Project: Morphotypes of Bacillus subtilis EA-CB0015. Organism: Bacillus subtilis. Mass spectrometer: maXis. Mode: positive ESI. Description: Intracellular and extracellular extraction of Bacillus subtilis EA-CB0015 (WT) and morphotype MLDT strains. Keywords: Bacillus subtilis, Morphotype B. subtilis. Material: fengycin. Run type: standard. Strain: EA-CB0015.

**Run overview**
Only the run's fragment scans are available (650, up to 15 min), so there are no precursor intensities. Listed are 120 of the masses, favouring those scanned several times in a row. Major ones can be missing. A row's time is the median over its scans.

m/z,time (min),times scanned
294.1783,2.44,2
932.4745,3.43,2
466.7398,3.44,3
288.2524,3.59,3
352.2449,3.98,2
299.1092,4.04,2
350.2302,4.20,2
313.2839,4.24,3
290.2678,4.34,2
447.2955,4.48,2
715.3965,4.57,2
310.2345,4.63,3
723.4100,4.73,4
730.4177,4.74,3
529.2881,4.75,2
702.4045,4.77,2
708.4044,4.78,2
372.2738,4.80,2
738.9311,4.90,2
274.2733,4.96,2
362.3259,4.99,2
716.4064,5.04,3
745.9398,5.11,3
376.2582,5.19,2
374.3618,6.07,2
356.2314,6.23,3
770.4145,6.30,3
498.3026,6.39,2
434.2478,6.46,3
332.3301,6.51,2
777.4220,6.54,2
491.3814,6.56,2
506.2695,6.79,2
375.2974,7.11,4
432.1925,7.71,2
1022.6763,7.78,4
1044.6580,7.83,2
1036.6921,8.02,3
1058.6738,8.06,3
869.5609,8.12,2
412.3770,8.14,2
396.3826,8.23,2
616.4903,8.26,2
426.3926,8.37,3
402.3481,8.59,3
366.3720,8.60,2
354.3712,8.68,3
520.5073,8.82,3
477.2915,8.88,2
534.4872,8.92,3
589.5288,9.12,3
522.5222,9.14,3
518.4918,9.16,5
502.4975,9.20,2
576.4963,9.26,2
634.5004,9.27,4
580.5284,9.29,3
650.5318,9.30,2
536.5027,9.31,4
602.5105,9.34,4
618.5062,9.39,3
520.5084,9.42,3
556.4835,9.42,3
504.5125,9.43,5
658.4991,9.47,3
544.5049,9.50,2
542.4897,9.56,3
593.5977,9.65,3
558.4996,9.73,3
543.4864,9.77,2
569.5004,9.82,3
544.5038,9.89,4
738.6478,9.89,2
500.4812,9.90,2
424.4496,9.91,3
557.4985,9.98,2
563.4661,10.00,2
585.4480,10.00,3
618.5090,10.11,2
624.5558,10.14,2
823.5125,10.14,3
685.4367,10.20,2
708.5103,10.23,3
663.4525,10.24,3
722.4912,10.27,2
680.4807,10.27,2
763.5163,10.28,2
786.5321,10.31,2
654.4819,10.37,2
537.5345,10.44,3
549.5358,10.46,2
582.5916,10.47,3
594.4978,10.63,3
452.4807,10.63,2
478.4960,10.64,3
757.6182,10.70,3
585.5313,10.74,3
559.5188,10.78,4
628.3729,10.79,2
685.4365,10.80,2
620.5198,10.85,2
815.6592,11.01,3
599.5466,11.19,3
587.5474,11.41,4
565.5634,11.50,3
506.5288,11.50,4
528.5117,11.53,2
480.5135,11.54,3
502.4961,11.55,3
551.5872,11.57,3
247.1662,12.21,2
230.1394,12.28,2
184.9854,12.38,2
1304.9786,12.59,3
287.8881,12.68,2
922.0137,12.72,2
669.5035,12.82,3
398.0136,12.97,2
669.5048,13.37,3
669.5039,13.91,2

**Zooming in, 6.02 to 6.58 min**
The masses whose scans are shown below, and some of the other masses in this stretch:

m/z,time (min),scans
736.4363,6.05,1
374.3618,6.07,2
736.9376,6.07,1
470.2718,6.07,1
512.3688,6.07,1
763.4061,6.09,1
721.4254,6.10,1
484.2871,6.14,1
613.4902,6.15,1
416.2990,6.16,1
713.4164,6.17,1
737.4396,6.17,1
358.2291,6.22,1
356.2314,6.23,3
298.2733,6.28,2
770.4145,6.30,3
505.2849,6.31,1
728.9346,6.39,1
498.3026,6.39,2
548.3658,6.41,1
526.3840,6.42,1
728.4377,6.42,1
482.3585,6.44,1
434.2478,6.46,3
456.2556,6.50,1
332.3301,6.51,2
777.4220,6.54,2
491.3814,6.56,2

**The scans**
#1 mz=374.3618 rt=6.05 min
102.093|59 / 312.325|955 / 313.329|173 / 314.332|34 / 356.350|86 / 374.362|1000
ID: Likely 2-[hexadecyl-[2-(2-hydroxyethoxy)ethyl]amino]ethanol, CCCCCCCCCCCCCCCCN(CCO)CCOCCO or a close isomer (C22H47NO3, [M+H]+). Class: Organonitrogen compounds.
Fragment ions: 312.325 = C20H42NO+ loss of C2H6O2; 356.350 = C22H46NO2+ loss of H2O; 374.362 = precursor

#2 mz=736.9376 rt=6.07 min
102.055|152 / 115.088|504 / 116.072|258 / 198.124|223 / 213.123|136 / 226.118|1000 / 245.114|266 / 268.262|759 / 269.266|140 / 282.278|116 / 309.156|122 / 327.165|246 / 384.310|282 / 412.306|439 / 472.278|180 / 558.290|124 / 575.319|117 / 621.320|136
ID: Fragments with one fitting formula: 116.072 C5H10NO2+, 115.088 C5H11N2O+, 102.055 C4H8NO2+.

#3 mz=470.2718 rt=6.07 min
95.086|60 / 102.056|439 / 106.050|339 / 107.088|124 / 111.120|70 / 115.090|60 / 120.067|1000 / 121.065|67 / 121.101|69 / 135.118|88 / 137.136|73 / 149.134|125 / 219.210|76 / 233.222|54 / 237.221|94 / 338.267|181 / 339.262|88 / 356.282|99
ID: Fragments with one fitting formula: 149.134 C11H17+, 135.118 C10H15+, 121.101 C9H13+, 106.050 C3H8NO3+, 102.056 C4H8NO2+, 95.086 C7H11+.

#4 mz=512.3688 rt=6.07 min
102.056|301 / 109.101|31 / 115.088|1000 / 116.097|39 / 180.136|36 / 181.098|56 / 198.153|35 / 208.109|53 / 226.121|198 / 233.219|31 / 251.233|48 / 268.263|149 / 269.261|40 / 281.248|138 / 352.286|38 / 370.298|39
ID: Tentative composition C27H50N3O6+.
Fragment ions: 102.056 = C4H8NO2+; 115.088 = C5H11N2O+; 181.098 = C9H13N2O2+; 208.109 = C10H14N3O2+; 268.263 = C17H34NO+; 281.248 = C18H33O2+

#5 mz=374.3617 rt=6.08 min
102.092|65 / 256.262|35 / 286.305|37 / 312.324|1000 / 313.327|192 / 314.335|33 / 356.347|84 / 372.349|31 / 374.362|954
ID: Tentatively 2-[hexadecyl-[2-(2-hydroxyethoxy)ethyl]amino]ethanol, CCCCCCCCCCCCCCCCN(CCO)CCOCCO or a related isomer (C22H47NO3, [M+H]+). Class: Organonitrogen compounds.
Fragment ions: 102.092 = C5H12NO+; 312.324 = C20H42NO+ loss of C2H6O2; 374.362 = precursor

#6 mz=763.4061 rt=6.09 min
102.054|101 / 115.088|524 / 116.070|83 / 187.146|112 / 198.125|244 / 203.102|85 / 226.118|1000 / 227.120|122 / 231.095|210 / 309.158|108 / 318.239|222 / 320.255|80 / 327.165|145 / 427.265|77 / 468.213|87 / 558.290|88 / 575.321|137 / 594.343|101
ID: Fragments with one fitting formula: 116.070 C5H10NO2+, 115.088 C5H11N2O+, 102.054 C4H8NO2+.

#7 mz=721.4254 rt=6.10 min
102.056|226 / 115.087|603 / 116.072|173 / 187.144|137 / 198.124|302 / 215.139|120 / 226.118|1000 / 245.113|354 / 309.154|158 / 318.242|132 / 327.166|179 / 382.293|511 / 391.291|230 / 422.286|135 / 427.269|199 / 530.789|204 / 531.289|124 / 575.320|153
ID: Fragments with one fitting formula: 116.072 C5H10NO2+, 115.087 C5H11N2O+, 102.056 C4H8NO2+.

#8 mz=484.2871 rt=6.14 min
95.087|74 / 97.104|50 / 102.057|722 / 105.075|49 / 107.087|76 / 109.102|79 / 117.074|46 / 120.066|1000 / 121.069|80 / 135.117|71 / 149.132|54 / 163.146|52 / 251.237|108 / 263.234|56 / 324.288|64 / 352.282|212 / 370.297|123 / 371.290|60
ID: Tentative composition C23H43NNaO8+. This ion alone may not settle the call.
Fragment ions: 107.087 = C8H11+; 109.102 = C8H13+; 120.066 = C4H10NO3+; 135.117 = C10H15+; 149.132 = C11H17+; 263.234 = C16H32NaO+

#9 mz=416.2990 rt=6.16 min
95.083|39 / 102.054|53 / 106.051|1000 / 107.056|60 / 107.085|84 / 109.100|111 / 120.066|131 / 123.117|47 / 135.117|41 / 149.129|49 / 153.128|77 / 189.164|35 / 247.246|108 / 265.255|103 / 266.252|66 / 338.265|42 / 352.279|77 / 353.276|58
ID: Tentative composition C22H42NO6+.
Fragment ions: 102.054 = C4H8NO2+; 106.051 = C3H8NO3+; 107.085 = C8H11+; 109.100 = C8H13+; 120.066 = C4H10NO3+; 123.117 = C9H15+; 135.117 = C10H15+; 153.128 = C10H17O+; 265.255 = C18H33O+ loss of C4H9NO5

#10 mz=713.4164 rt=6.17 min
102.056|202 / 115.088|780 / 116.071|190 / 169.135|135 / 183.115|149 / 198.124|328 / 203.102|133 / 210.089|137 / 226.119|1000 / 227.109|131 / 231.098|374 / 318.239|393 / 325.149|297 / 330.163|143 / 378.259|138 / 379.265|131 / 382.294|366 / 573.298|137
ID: Fragments with one fitting formula: 116.071 C5H10NO2+, 115.088 C5H11N2O+, 102.056 C4H8NO2+.

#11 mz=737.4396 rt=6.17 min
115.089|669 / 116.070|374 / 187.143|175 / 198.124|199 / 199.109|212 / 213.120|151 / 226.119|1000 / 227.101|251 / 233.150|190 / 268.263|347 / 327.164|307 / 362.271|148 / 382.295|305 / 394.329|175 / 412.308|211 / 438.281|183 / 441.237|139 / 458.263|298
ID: Fragments with one fitting formula: 116.070 C5H10NO2+.

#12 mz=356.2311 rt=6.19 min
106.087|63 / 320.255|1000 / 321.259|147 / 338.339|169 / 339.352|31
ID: Losses from the precursor: HCl to 320.255. Fragments with one fitting formula: 106.087 C4H12NO2+.

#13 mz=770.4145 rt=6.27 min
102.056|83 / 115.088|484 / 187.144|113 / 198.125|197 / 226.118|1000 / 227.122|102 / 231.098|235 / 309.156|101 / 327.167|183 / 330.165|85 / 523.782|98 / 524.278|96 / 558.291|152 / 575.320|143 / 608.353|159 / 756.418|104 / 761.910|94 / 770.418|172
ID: Fragments with one fitting formula: 115.088 C5H11N2O+, 102.056 C4H8NO2+.

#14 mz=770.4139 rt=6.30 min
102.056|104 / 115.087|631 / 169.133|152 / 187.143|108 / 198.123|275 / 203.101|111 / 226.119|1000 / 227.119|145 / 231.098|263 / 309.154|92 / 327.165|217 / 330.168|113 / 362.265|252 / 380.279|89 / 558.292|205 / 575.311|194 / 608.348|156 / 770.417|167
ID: Fragments with one fitting formula: 115.087 C5H11N2O+, 102.056 C4H8NO2+.

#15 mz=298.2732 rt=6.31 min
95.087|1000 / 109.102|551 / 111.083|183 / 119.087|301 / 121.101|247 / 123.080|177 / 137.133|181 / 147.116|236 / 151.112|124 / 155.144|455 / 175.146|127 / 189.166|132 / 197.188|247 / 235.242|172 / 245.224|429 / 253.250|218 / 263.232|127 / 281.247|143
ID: Composition C18H36NO2+; not identified further.
Fragment ions: 95.087 = C7H11+; 109.102 = C8H13+ loss of C10H23NO2; 119.087 = C9H11+; 121.101 = C9H13+; 123.080 = C8H11O+; 137.133 = C10H17+ loss of C8H19NO2; 147.116 = C11H15+; 151.112 = C10H15O+; 155.144 = C10H19O+ loss of C8H17NO; 235.242 = C17H31+ loss of CH5NO2; 281.247 = C18H33O2+ loss of NH3

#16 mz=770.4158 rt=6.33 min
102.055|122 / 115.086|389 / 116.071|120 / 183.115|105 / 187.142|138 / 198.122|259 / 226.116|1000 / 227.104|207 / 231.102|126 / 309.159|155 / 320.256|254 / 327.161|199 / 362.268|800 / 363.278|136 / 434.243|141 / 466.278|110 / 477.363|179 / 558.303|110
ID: Fragments with one fitting formula: 116.071 C5H10NO2+, 115.086 C5H11N2O+, 102.055 C4H8NO2+.

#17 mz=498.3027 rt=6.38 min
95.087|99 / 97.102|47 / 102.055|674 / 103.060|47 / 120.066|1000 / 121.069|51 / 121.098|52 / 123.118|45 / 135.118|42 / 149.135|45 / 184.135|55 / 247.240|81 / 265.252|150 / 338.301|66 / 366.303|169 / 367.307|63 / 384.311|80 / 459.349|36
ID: Fragments with one fitting formula: 120.066 C4H10NO3+, 102.055 C4H8NO2+, 95.087 C7H11+.

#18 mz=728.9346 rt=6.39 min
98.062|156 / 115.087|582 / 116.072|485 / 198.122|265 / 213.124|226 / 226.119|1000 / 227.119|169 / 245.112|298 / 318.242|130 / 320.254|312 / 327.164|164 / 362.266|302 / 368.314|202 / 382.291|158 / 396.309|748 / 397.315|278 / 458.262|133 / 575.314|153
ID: Fragments with one fitting formula: 116.072 C5H10NO2+, 115.087 C5H11N2O+.

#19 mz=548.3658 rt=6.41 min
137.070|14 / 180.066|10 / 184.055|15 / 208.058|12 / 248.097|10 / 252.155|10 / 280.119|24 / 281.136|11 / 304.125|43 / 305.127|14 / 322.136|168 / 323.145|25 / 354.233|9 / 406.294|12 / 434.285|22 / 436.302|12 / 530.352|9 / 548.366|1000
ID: Tentative composition C28H51N3NaO6+. This ion alone may not settle the call.
Fragment ions: 180.066 = C9H10NO3+; 252.155 = C9H22N3O5+; 322.136 = C13H21N3NaO5+; 323.145 = C15H24NaO6+; 436.302 = C23H43NNaO5+ loss of C5H8N2O; 548.366 = precursor

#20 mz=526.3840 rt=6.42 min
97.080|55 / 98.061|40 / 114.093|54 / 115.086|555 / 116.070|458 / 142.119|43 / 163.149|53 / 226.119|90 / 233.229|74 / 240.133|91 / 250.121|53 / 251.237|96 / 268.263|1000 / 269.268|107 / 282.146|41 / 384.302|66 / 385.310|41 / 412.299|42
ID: Likely formula C28H51N3O6 ([M+H]+, ion C28H52N3O6+). A better scan would help confirm this.
Fragment ions: 115.086 = C5H11N2O+; 116.070 = C5H10NO2+; 163.149 = C12H19+; 226.119 = C10H16N3O3+; 233.229 = C17H29+; 251.237 = C17H31O+; 268.263 = C17H34NO+; 282.146 = C13H20N3O4+; 412.299 = C25H38N3O2+

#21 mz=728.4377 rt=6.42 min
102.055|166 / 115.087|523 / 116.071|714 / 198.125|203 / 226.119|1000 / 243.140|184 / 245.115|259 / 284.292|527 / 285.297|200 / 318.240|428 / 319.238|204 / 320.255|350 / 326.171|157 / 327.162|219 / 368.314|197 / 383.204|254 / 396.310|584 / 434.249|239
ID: Fragments with one fitting formula: 116.071 C5H10NO2+, 115.087 C5H11N2O+, 102.055 C4H8NO2+.

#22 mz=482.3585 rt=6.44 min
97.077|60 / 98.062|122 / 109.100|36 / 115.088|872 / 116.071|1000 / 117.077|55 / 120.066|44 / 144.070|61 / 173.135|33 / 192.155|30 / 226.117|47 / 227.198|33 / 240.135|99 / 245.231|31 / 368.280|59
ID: Tentative composition C26H48N3O5+. A better scan would help confirm this.
Fragment ions: 97.077 = C5H9N2+; 115.088 = C5H11N2O+; 116.071 = C5H10NO2+; 120.066 = C4H10NO3+; 226.117 = C10H16N3O3+; 240.135 = C11H18N3O3+; 368.280 = C21H38NO4+ loss of C5H10N2O

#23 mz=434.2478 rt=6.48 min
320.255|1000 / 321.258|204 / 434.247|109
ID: Ranked ion formulas (unconfirmed): C21H41NO4PS+ 0.10.

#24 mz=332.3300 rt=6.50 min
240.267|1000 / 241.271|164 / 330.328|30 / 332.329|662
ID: Tentatively Benzyl-dimethyl-tetradecylammonium, CCCCCCCCCCCCCC[N+](C)(C)Cc1ccccc1 or a related isomer (C23H42N, [M]+). A better scan would help confirm this.
Fragment ions: 240.267 = C16H34N+ loss of C7H8; 332.329 = precursor

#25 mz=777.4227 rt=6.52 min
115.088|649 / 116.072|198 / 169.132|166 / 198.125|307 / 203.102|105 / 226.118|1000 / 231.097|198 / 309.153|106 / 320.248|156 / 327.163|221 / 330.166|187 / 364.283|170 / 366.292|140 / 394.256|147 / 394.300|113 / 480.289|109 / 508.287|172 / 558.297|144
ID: Fragments with one fitting formula: 116.072 C5H10NO2+, 115.088 C5H11N2O+.

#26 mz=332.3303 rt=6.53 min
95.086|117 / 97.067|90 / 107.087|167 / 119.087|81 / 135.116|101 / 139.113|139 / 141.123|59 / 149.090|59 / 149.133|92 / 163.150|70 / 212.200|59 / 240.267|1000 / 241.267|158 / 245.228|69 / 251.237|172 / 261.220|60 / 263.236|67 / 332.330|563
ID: Tentatively Benzyl-dimethyl-tetradecylammonium, CCCCCCCCCCCCCC[N+](C)(C)Cc1ccccc1 or a related isomer (C23H42N, [M]+). Class: Benzene and substituted derivatives.
Fragment ions: 95.086 = C7H11+; 119.087 = C9H11+; 149.133 = C11H17+ loss of C12H25N; 163.150 = C12H19+ loss of C11H23N; 240.267 = C16H34N+ loss of C7H8; 245.228 = C18H29+ loss of C5H13N; 332.330 = precursor

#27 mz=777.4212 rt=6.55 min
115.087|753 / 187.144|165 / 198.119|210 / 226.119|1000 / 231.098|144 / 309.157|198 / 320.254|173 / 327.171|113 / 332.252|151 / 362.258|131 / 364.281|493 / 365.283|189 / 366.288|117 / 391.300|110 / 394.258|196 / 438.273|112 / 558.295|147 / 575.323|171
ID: Fragments with one fitting formula: 115.087 C5H11N2O+.

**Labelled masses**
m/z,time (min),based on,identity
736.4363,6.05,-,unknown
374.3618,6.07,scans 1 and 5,"likely 2-[hexadecyl-[2-(2-hydroxyethoxy)ethyl]amino]ethanol or an isomer, C22H47NO3 [M+H]+, usually a lab contaminant"
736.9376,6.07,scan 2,unknown
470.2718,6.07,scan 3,unknown
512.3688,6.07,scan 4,tentatively C27H50N3O6+
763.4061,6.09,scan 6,unknown
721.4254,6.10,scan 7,unknown
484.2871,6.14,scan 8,tentatively C23H43NNaO8+
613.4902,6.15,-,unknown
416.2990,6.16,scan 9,tentatively C22H42NO6+
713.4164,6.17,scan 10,unknown
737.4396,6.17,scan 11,unknown
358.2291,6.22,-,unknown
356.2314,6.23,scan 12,unknown
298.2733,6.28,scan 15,C18H36NO2+
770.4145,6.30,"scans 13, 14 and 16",unknown
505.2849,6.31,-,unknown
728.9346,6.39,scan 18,unknown
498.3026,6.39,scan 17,unknown
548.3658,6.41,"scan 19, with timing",probably [M+Na]+ of the molecule that gives 526.3840 (C28H51N3O6)
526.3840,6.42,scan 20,probably C28H51N3O6 [M+H]+
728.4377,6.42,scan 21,unknown
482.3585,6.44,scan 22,tentatively C26H48N3O5+
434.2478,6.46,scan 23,unknown
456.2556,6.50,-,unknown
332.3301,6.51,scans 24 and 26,"tentatively Benzyl-dimethyl-tetradecylammonium or an isomer, C23H42N [M]+, usually a lab contaminant"
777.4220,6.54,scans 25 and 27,unknown
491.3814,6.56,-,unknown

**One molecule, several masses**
- At 6.42 min, 2 masses probably come from one molecule, C28H51N3O6: 526.3840 [M+H]+ and 548.3658 [M+Na]+.